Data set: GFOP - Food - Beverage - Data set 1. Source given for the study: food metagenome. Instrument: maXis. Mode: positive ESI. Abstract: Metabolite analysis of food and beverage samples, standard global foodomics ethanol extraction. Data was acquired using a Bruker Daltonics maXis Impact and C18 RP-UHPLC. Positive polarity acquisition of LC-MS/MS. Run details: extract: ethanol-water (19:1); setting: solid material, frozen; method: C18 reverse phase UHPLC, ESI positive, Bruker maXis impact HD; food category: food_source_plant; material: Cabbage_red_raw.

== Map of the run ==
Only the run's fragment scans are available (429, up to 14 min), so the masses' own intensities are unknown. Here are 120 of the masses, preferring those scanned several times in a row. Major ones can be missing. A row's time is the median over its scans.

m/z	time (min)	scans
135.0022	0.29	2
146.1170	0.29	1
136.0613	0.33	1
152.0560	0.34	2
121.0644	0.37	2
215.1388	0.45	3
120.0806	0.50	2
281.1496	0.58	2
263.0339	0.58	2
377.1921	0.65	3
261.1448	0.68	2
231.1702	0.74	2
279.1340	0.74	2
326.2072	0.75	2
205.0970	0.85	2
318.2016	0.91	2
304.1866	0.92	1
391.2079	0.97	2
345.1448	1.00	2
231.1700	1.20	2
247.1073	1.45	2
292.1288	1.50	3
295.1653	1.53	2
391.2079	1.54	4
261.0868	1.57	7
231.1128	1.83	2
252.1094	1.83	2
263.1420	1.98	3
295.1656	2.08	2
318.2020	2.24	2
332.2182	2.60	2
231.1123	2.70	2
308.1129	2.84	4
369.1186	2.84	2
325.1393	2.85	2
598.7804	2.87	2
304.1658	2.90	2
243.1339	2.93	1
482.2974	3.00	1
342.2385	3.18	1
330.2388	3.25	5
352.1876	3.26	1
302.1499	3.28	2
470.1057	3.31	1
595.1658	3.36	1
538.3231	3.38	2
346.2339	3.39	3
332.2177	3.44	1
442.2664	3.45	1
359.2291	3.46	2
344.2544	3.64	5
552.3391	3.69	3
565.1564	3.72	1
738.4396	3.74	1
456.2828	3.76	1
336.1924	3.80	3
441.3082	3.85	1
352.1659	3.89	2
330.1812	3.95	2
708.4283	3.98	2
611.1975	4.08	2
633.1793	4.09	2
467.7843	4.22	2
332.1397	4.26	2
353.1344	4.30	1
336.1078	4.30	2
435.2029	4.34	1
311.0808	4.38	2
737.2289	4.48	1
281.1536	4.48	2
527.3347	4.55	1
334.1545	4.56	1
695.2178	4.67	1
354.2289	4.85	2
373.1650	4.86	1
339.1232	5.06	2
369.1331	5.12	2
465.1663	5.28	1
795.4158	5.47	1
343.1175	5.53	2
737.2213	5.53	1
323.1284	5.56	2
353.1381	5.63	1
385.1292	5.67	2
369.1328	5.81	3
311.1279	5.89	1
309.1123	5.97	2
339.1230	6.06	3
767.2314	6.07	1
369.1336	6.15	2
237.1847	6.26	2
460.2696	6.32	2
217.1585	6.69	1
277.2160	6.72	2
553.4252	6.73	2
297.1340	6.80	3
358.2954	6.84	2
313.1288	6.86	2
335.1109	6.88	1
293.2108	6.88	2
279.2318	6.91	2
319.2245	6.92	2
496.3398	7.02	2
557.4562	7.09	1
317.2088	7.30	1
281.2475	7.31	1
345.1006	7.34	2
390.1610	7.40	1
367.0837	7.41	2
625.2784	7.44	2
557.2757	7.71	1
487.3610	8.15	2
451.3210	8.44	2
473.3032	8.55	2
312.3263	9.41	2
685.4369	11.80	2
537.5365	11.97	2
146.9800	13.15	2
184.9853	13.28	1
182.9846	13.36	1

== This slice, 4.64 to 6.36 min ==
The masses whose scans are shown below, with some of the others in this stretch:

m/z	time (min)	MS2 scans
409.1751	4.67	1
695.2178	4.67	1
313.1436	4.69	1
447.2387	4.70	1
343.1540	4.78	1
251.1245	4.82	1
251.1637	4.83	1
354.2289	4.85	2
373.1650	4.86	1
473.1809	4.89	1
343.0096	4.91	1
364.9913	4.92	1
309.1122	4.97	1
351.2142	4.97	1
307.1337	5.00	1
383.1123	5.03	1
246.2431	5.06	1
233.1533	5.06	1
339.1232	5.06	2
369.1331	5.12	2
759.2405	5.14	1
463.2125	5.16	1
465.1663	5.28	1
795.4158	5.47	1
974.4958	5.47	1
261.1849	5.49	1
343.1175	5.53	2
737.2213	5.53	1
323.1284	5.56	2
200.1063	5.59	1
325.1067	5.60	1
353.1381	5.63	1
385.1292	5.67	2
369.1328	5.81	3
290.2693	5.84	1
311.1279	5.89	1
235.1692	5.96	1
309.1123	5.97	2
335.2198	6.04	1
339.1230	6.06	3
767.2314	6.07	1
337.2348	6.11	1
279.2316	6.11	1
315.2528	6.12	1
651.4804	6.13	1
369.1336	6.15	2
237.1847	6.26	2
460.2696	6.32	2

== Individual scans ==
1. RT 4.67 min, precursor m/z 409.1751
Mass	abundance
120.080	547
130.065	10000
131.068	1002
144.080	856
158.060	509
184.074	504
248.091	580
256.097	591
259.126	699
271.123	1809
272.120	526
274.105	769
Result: Small ions: 144.080 C10H10N+, 130.065 C9H8N+.

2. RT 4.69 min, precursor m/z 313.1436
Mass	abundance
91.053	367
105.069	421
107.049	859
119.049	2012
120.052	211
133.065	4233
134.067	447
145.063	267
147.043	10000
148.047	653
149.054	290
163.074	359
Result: Composition C19H21O4+; not identified further. (p = 1.00). Class: Diarylheptanoids.
Fragment ions: m/z 105.069 C8H9+ | m/z 107.049 C7H7O+ | m/z 119.049 C8H7O+ | m/z 133.065 C9H9O+ | m/z 147.043 C9H7O2+

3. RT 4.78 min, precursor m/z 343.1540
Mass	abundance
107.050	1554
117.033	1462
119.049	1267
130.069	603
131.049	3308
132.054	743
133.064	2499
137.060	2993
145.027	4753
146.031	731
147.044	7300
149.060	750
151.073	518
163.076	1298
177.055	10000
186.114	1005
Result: Ion C20H23O5+, likely [M+H]+ of C20H22O5; structure open. (p = 0.84).
Ranked candidates for C20H22O5 [M+H]+: COc1cc(C=CC(=O)CC(O)CCc2ccc(O)cc2)ccc1O (in silico) (13%) | other (87%)
Fragment ions: m/z 117.033 C8H5O+ | m/z 119.049 C8H7O+ | m/z 131.049 C9H7O+ | m/z 133.064 C9H9O+ | m/z 137.060 C8H9O2+ | m/z 145.027 C9H5O2+ | m/z 147.044 C9H7O2+ | m/z 149.060 C9H9O2+ | m/z 163.076 C10H11O2+ | m/z 177.055 C10H9O3+

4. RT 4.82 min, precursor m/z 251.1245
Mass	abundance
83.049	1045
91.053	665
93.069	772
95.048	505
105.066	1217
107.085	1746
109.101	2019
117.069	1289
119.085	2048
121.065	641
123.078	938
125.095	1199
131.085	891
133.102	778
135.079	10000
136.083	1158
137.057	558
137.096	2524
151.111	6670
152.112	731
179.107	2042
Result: Mass differences fit C6H10O4 to 105.066. Small ions: 151.111 C10H15O+, 137.096 C9H13O+, 109.101 C8H13+, 83.049 C5H7O+.

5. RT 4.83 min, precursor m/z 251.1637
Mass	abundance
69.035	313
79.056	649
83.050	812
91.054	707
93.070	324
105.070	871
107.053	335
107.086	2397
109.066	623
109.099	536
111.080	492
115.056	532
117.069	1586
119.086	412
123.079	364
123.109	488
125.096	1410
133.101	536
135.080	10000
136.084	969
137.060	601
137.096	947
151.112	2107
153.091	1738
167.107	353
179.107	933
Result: Composition C15H23O3+; not identified further. (p = 1.00).
Fragment ions: m/z 91.054 C7H7+ | m/z 105.070 C8H9+ | m/z 107.086 C8H11+ | m/z 111.080 C7H11O+ | m/z 125.096 C8H13O+ | m/z 133.101 C10H13+ | m/z 135.080 C9H11O+ | m/z 137.060 C8H9O2+ | m/z 137.096 C9H13O+ | m/z 151.112 C10H15O+ | m/z 153.091 C9H13O2+ (C6H10O lost) | m/z 179.107 C11H15O2+ (C4H8O lost)

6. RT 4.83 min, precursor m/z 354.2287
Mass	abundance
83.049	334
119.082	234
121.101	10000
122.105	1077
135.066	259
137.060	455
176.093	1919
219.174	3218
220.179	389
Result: Candidate ion formulas, none certain: C19H32NO5+ 0.20. Small ions: 121.101 C9H13+.

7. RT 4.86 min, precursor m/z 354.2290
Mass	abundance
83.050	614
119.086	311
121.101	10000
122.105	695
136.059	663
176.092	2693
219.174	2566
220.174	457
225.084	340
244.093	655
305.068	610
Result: Small ions: 121.101 C9H13+.

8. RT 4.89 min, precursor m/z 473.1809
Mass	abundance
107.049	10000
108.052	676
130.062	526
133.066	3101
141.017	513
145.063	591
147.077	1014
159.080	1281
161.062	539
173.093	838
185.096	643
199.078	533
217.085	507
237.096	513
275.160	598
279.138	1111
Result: Composition C25H29O9+; not identified further. (p = 0.92).
Fragment ions: m/z 107.049 C7H7O+ | m/z 141.017 C6H5O4+ | m/z 159.080 C11H11O+ | m/z 185.096 C13H13O+ | m/z 217.085 C13H13O3+ | m/z 237.096 C9H17O7+ | m/z 279.138 C19H19O2+

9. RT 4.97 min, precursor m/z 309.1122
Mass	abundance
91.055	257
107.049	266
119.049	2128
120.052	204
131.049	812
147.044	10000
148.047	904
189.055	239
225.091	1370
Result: [M+H]+ of Bisdemethoxycurcumin (C19H16O4); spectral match. O=C(C=Cc1ccc(O)cc1)CC(=O)C=Cc1ccc(O)cc1 No standard was run, so an isomer is possible.
Fragment ions: m/z 91.055 C7H7+ benzyl/tropylium | m/z 107.049 C7H7O+ | m/z 119.049 C8H7O+ from *C=Cc1ccc(O)cc1 | m/z 131.049 C9H7O+ | m/z 147.044 C9H7O2+ coumaroyl acylium | m/z 189.055 C11H9O3+ from *C(=O)CC(=O)C=Cc1ccc(O)cc1 | m/z 225.091 C15H13O2+ (C4H4O2 lost)

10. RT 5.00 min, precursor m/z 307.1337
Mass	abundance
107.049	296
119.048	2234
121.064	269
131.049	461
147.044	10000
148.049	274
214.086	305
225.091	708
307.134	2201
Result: Tentative composition C20H19O3+. (p = 0.79).
Ranked candidates for C20H18O3 [M+H]+: Cc1ccc(C=CC(=O)CC(=O)C=Cc2ccc(O)cc2)cc1 (42%) | Cc1cccc(C=CC(=O)CC(=O)C=Cc2cccc(O)c2)c1 (4%) | other (54%)
Fragment ions: m/z 119.048 C8H7O+ | m/z 131.049 C9H7O+ | m/z 147.044 C9H7O2+ | m/z 225.091 C15H13O2+ (C5H6O lost) | m/z 307.134 C20H19O3+ precursor

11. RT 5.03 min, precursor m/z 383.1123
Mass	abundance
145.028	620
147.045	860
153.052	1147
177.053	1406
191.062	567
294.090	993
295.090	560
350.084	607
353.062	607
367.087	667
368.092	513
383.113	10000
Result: Tentative composition C21H19O7+.

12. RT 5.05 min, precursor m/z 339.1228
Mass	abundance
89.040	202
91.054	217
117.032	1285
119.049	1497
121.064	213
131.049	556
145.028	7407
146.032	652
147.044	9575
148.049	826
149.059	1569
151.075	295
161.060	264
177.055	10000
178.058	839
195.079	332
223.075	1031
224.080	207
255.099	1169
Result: Demethoxycurcumin, C20H18O5, [M+H]+, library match (level 2). SMILES COc1cc(C=CC(=O)CC(=O)C=Cc2ccc(O)cc2)ccc1O.
Fragment ions: m/z 117.032 C8H5O+ | m/z 119.049 C8H7O+ from *C=Cc1ccc(O)cc1 | m/z 121.064 C8H9O+ from *C=Cc1ccc(O)cc1 | m/z 131.049 C9H7O+ | m/z 145.028 C9H5O2+ | m/z 147.044 C9H7O2+ coumaroyl acylium | m/z 149.059 C9H9O2+ | m/z 151.075 C9H11O2+ | m/z 161.060 C10H9O2+ from *CC(=O)C=Cc1ccc(O)cc1 | m/z 177.055 C10H9O3+ feruloyl acylium | m/z 223.075 C15H11O2+

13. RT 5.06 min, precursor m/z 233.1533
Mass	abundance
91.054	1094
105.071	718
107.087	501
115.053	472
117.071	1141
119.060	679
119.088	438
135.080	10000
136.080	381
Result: Ion C15H21O2+, likely [M+H]+ of C15H20O2; structure open. A better scan would help confirm this. (p = 0.70).
Ranked candidates for C15H20O2 [M+H]+: 8-Hydroxy-ar-turmerone, CC(C)=CC(=O)C(O)C(C)c1ccc(C)cc1 (7%) | Turmeronol A, CC(C)=CC(=O)CC(C)c1ccc(C)c(O)c1 (4%) | other (89%)
Fragment ions: m/z 91.054 C7H7+ | m/z 105.071 C8H9+ | m/z 115.053 C9H7+ | m/z 135.080 C9H11O+ (C6H10O lost)

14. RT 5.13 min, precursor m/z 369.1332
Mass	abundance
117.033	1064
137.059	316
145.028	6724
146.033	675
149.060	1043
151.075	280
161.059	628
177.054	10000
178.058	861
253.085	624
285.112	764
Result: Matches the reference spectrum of curcumin. Formula C21H20O6, ion [M+H]+, structure COc1cc(C=CC(=O)CC(=O)C=Cc2ccc(O)c(OC)c2)ccc1O.
Fragment ions: m/z 117.033 C8H5O+ | m/z 137.059 C8H9O2+ | m/z 145.028 C9H5O2+ | m/z 149.060 C9H9O2+ from *C=Cc1ccc(O)c(OC)c1 | m/z 151.075 C9H11O2+ from *C=Cc1ccc(O)c(OC)c1 | m/z 161.059 C10H9O2+ | m/z 177.054 C10H9O3+ feruloyl acylium | m/z 253.085 C16H13O3+ | m/z 285.112 C17H17O4+ (C4H4O2 lost)

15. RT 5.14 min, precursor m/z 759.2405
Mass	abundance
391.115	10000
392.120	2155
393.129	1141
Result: Appears at about the same time as scan 14, and together they fit one molecule, C21H20O6, as [M+H]+ there and [2M+Na]+ here. The ion is then C42H40NaO12+.
Fragment ions: m/z 391.115 C21H20NaO6+

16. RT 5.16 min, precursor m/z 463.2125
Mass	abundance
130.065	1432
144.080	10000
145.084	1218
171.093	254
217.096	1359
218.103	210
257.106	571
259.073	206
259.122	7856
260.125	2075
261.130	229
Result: Small ions: 144.080 C10H10N+, 130.065 C9H8N+.

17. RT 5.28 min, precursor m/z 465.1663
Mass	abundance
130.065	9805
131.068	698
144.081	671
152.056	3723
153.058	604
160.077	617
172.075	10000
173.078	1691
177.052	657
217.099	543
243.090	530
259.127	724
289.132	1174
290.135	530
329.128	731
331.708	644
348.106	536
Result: Small ions: 144.081 C10H10N+, 130.065 C9H8N+.

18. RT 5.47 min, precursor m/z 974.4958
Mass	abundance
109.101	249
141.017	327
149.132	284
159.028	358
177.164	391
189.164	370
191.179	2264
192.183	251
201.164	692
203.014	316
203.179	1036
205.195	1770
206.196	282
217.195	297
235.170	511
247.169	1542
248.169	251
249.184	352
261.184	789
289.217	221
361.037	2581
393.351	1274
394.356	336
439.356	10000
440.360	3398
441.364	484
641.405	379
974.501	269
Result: Composition C47H76NO20+; not identified further. (p = 0.92).
Fragment ions: m/z 191.179 C14H23+ | m/z 201.164 C15H21+ | m/z 203.179 C15H23+ | m/z 205.195 C15H25+ | m/z 235.170 C15H23O2+ | m/z 247.169 C16H23O2+ | m/z 261.184 C17H25O2+ | m/z 393.351 C29H45+ | m/z 439.356 C30H47O2+ | m/z 974.501 C47H76NO20+ precursor

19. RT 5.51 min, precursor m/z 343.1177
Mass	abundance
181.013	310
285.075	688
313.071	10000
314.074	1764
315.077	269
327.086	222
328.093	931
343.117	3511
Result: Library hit: 6-Demethoxytangeretin; C19H18O6; [M+H]+; COc1ccc(-c2cc(=O)c3c(OC)cc(OC)c(OC)c3o2)cc1.
Fragment ions: m/z 181.013 C8H5O5+ | m/z 285.075 C16H13O5+ (C3H6O lost) | m/z 313.071 C17H13O6+ (C2H6 lost) | m/z 327.086 C18H15O6+ (CH4 lost) | m/z 343.117 C19H19O6+ precursor

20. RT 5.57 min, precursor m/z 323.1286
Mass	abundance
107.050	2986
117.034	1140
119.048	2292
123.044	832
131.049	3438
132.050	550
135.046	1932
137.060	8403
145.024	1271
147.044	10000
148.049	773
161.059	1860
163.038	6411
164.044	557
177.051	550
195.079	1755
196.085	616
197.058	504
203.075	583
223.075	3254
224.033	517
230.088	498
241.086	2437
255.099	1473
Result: Ion C20H19O4+, likely [M+H]+ of C20H18O4; structure open. (p = 0.84).
Fragment ions: m/z 107.050 C7H7O+ | m/z 117.034 C8H5O+ | m/z 119.048 C8H7O+ | m/z 123.044 C7H7O2+ | m/z 131.049 C9H7O+ | m/z 137.060 C8H9O2+ | m/z 147.044 C9H7O2+ | m/z 161.059 C10H9O2+ | m/z 163.038 C9H7O3+ | m/z 223.075 C15H11O2+ | m/z 241.086 C15H13O3+ (C5H6O lost)

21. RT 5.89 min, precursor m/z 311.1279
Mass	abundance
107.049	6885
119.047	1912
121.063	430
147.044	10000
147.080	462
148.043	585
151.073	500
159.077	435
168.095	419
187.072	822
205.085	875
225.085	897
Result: [M+H]+ of C19H18O4; best candidate, uncertain: 5-hydroxy-1,7-bis(4-hydroxyphenyl)hepta-4,6-dien-3-one, O=C(C=C(O)C=Cc1ccc(O)cc1)CCc1ccc(O)cc1. (p = 0.69). Class: Diarylheptanoids.
Ranked candidates for C19H18O4 [M+H]+: 5-hydroxy-1,7-bis(4-hydroxyphenyl)hepta-4,6-dien-3-one, O=C(C=C(O)C=Cc1ccc(O)cc1)CCc1ccc(O)cc1 (69%) | O=C1C=C(c2ccc(O)cc2)OC(CCc2ccc(O)cc2)C1 (5%) | other (26%)
Fragment ions: m/z 107.049 C7H7O+ | m/z 147.044 C9H7O2+ | m/z 147.080 C10H11O+ | m/z 205.085 C12H13O3+

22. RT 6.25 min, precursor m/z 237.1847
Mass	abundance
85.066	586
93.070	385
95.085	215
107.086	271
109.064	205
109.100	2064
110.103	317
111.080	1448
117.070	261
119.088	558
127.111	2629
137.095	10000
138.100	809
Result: Ion C15H25O2+, likely [M+H]+ of C15H24O2; structure open. (p = 0.87). Class: Prenol lipids.
Ranked candidates for C15H24O2 [M+H]+: CC1=CC(=O)C(C(C)CC(=O)CC(C)C)CC1 (in silico) (19%) | other (81%)
Fragment ions: m/z 109.100 C8H13+ | m/z 111.080 C7H11O+ | m/z 127.111 C8H15O+ | m/z 137.095 C9H13O+

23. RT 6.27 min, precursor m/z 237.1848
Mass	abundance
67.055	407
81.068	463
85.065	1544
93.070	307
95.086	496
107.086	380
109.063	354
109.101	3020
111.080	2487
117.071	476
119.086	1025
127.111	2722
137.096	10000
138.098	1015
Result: Ion C15H25O2+, likely [M+H]+ of C15H24O2; structure open. (p = 0.87).
Ranked candidates for C15H24O2 [M+H]+: CC1=CC(=O)C(C(C)CC(=O)CC(C)C)CC1 (in silico) (19%) | other (81%)
Fragment ions: m/z 67.055 C5H7+ | m/z 85.065 C5H9O+ | m/z 95.086 C7H11+ | m/z 109.101 C8H13+ | m/z 111.080 C7H11O+ | m/z 119.086 C9H11+ | m/z 127.111 C8H15O+ | m/z 137.096 C9H13O+

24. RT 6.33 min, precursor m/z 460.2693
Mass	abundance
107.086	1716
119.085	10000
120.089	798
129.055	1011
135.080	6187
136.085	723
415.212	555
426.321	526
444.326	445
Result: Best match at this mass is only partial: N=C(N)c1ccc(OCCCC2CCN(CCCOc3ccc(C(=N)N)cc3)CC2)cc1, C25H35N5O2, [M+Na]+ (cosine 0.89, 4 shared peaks). Small ions: 135.080 C9H11O+, 129.055 C6H9O3+, 119.085 C9H11+.

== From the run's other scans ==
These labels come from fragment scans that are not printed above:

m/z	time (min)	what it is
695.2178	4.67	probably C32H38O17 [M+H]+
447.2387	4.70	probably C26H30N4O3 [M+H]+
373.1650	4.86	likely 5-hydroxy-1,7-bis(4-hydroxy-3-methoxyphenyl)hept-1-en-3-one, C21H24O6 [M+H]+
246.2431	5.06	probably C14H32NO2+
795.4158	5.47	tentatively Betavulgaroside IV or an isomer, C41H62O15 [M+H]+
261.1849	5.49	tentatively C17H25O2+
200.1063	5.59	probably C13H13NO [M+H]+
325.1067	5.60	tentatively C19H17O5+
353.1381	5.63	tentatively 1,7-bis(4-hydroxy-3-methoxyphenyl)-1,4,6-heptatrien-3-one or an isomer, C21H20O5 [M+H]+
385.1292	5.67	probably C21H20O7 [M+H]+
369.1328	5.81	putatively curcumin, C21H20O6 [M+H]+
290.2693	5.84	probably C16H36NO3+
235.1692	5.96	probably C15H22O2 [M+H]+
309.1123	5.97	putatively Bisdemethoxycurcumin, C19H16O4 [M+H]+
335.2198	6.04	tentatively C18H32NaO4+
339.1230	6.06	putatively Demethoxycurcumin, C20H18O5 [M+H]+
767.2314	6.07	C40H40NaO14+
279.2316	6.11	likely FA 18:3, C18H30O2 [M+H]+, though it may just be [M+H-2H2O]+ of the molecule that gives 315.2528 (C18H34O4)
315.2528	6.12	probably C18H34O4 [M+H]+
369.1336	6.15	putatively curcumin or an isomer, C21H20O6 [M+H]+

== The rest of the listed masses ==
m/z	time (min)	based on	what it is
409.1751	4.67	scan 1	no label
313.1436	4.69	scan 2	C19H21O4+
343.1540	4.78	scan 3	probably C20H22O5 [M+H]+
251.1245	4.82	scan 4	no label
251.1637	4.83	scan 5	C15H23O3+
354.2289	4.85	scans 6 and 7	no label
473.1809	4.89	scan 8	C25H29O9+
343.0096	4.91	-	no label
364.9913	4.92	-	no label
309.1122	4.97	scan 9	putatively Bisdemethoxycurcumin, C19H16O4 [M+H]+
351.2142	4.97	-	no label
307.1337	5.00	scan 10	tentatively C20H19O3+
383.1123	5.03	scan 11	tentatively C21H19O7+
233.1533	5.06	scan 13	probably C15H20O2 [M+H]+
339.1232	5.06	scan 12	putatively Demethoxycurcumin, C20H18O5 [M+H]+
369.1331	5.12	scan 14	putatively curcumin, C21H20O6 [M+H]+
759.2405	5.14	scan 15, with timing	probably [2M+Na]+ of the molecule that gives 369.1331 (putatively curcumin)
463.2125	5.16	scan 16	no label
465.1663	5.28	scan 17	no label
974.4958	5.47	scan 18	C47H76NO20+
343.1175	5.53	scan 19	putatively 6-Demethoxytangeretin, C19H18O6 [M+H]+
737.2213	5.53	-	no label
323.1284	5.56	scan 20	probably C20H18O4 [M+H]+
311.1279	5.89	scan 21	tentatively 5-hydroxy-1,7-bis(4-hydroxyphenyl)hepta-4,6-dien-3-one, C19H18O4 [M+H]+
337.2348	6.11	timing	probably [M+Na]+ of the molecule that gives 315.2528 (C18H34O4)
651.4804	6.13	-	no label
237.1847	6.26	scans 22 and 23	probably C15H24O2 [M+H]+
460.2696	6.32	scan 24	no label

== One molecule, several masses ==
- At 5.12 min, 2 masses probably come from one molecule, putatively curcumin (C21H20O6): 369.1331 [M+H]+ and 759.2405 [2M+Na]+.
- At 6.12 min, 2 masses probably come from one molecule, C18H34O4: 315.2528 [M+H]+ and 337.2348 [M+Na]+.